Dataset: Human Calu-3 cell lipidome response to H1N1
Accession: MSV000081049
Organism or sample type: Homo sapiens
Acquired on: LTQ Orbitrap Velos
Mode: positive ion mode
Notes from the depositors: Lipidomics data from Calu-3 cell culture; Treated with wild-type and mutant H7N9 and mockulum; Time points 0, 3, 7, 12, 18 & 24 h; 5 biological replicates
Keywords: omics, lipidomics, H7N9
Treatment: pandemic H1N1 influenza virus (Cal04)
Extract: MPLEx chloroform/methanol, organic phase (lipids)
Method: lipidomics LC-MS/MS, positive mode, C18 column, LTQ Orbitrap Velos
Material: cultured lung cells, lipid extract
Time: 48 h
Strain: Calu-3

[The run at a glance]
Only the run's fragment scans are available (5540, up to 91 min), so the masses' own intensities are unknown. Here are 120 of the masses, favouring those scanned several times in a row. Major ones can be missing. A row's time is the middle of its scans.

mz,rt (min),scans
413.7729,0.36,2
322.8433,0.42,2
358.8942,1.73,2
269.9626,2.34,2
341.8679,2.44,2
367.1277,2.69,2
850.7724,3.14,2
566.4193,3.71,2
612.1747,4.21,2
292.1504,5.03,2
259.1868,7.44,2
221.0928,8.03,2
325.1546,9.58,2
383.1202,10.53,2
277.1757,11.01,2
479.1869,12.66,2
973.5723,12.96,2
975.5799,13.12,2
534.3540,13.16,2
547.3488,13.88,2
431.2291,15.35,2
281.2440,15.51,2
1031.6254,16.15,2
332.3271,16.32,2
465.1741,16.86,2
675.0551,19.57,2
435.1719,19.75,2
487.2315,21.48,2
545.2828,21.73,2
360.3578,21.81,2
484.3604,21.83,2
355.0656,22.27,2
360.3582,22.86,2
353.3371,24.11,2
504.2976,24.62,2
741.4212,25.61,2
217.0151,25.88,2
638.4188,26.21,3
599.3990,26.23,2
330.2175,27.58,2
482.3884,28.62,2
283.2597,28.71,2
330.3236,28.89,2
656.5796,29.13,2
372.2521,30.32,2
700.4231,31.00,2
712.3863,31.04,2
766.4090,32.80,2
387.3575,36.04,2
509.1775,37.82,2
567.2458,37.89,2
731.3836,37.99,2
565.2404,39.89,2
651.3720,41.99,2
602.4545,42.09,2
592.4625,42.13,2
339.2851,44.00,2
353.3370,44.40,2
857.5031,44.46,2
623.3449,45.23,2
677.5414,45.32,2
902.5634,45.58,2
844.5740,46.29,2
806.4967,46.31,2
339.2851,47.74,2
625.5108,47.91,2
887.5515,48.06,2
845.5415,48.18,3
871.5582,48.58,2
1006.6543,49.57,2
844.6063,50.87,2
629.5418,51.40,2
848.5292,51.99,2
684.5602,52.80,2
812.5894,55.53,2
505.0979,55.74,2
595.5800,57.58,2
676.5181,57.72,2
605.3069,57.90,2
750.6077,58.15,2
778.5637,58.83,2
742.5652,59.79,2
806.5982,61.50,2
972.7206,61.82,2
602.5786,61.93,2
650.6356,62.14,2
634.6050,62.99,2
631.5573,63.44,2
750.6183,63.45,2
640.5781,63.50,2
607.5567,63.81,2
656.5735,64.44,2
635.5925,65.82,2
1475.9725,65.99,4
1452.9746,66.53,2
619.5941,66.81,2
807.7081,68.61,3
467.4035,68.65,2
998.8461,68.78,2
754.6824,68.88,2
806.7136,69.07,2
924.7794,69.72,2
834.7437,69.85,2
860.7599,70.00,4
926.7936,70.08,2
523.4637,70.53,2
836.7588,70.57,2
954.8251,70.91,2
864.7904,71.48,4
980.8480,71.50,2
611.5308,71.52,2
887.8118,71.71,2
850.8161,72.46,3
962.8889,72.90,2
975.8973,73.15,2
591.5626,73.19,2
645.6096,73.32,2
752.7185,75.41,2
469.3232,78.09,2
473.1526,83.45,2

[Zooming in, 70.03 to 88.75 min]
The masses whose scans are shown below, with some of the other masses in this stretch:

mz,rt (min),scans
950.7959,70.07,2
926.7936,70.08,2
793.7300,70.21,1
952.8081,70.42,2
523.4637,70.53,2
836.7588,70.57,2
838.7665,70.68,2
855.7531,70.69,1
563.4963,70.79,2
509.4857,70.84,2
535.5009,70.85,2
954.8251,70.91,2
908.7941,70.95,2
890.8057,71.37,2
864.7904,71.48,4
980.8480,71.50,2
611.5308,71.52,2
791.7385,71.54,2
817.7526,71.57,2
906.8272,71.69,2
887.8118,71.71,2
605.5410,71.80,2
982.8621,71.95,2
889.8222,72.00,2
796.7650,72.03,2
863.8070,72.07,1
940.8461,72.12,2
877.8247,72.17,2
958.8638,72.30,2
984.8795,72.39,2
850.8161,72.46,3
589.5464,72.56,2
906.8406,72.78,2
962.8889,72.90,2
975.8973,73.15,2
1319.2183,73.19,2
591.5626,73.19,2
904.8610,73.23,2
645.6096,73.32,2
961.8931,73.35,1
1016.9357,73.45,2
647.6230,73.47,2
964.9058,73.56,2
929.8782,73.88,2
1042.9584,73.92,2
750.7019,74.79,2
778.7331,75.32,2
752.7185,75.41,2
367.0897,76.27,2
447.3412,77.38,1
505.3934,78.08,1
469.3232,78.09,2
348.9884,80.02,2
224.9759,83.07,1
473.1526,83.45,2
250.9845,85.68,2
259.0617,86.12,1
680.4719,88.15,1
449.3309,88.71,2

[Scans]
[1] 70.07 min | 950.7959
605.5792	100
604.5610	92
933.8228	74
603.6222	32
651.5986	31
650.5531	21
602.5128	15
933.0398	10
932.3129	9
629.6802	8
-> Ion formula probably C57H109NO7P+. This scan alone may not settle the call.
Peak formulas, by exact mass: 651.5986 C44H77NO2+•; 602.5128 C38H68NO4+

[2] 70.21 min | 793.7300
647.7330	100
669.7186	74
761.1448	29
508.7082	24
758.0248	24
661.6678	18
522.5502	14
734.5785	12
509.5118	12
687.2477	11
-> Ion formula probably C50H97O6+. This scan alone may not settle the call.

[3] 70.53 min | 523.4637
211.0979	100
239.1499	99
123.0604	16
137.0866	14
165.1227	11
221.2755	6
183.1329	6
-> Ion formula probably C33H61O4+. What was isolated is the M+2 isotope of that ion.

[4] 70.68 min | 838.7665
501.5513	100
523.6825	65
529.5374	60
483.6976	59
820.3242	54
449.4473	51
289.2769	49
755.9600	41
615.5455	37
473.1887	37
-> Ion formula probably C52H102NO6+. What was isolated is the M+2 isotope of that ion.

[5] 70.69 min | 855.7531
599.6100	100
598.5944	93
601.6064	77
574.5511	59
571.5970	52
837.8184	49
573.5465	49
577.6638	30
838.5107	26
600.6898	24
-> Ion formula probably C51H100NO8+. What was isolated is the M+1 isotope of that ion.

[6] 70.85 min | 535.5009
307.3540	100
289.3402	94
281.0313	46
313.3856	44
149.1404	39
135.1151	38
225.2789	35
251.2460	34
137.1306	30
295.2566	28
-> Low-mass fragments fit 149.1404 C5H17N4O+. No confident formula. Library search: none.

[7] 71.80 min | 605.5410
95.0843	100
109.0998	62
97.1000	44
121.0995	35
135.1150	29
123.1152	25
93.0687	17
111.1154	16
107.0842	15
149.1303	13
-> Ion formula probably C39H71O4+. What was isolated is the M+2 isotope of that ion.

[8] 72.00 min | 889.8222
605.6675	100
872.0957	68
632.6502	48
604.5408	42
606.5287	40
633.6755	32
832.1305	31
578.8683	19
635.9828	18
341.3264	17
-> Ion formula probably C57H109O6+. This scan alone may not settle the call.

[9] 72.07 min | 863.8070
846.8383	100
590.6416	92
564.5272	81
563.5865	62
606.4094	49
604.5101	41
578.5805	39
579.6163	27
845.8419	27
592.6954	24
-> Ion formula probably C55H107O6+. This scan alone may not settle the call.

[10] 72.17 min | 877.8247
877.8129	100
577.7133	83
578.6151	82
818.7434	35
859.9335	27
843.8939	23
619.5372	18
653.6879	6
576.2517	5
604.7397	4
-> The ion is C56H109O6+. This scan alone may not settle the call.

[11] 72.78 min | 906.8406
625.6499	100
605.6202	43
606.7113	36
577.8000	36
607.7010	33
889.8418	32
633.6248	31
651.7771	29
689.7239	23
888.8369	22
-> Ion formula probably C57H110NO6+. What was isolated is the M+2 isotope of that ion.

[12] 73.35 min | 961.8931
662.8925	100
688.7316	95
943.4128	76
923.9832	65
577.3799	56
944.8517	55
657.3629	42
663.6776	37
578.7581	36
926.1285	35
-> Ion formula probably C61H118NO6+. What was isolated is the M+1 isotope of that ion.

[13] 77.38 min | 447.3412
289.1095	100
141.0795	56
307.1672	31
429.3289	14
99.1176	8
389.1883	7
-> Precursor loses H2O to 429.3289. Low-mass fragments fit 99.1176 C7H15+. No confident formula. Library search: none.

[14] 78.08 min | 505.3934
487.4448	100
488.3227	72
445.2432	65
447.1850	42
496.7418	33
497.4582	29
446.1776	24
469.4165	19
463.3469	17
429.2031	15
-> Precursor loses HCl to 469.4165, C3H6 to 463.3469. No confident formula. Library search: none.

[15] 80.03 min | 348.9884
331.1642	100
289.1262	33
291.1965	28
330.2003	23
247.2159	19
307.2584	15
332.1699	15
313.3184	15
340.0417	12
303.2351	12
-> Reads as inorganic or metal-containing ion. This scan alone may not settle the call.

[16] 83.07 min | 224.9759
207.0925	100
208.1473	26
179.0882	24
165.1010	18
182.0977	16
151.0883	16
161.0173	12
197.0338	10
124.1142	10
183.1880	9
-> No confident formula. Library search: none.

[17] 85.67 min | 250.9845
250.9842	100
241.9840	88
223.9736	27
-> Reads as inorganic or metal-containing ion.

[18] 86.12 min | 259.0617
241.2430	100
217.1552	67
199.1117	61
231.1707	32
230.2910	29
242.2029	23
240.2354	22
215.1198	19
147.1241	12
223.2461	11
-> No confident formula. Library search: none.

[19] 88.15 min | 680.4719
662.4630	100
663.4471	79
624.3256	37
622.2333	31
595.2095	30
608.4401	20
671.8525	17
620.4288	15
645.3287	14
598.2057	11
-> Precursor loses NH3 to 663.4471, H2O to 662.4630. No confident formula. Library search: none.

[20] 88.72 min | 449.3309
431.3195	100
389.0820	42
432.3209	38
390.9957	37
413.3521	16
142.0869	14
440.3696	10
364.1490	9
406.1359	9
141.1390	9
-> Precursor loses H2O to 431.3195. Low-mass fragments fit 142.0869 C7H12NO2+, 141.1390 C8H17N2+. No confident formula. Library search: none.

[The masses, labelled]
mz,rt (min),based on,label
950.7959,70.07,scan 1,tentatively C57H109NO7P+
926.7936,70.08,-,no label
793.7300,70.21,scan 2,tentatively C50H97O6+
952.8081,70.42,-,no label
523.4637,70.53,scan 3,perhaps an isotope peak of C33H61O4+
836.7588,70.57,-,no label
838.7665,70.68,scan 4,perhaps an isotope peak of C52H102NO6+
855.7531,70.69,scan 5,perhaps an isotope peak of C51H100NO8+
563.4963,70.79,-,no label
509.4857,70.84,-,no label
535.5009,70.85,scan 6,no label
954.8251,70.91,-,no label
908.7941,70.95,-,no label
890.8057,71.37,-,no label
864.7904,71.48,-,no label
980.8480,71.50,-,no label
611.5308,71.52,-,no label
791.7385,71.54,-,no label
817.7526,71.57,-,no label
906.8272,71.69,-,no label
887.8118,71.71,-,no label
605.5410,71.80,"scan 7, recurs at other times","perhaps an isotope peak of C39H71O4+ (perhaps background, or a peak's tail)"
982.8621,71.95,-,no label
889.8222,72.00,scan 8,tentatively C57H109O6+
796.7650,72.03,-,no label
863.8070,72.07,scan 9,tentatively C55H107O6+
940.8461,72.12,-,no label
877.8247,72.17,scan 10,probably C56H109O6+
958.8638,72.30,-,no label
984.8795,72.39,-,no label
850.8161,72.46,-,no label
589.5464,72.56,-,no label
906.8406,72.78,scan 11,perhaps an isotope peak of C57H110NO6+
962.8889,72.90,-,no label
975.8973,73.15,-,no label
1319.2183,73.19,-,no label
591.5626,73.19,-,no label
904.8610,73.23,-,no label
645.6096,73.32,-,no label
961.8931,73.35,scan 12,perhaps an isotope peak of C61H118NO6+
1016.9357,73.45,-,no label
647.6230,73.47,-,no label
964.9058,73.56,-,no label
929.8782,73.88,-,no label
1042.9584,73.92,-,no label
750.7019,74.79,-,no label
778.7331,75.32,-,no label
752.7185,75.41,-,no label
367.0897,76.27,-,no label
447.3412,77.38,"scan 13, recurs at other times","no label (perhaps background, or a peak's tail)"
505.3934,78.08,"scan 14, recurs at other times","no label (perhaps background, or a peak's tail)"
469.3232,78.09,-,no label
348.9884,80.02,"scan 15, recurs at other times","probably an inorganic or metal-containing ion (perhaps background, or a peak's tail)"
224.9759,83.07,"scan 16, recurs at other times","no label (perhaps background, or a peak's tail)"
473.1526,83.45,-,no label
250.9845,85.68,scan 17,probably an inorganic or metal-containing ion
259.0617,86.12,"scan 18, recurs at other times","no label (perhaps background, or a peak's tail)"
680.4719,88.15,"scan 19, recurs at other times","no label (perhaps background, or a peak's tail)"
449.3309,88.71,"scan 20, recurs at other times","no label (perhaps background, or a peak's tail)"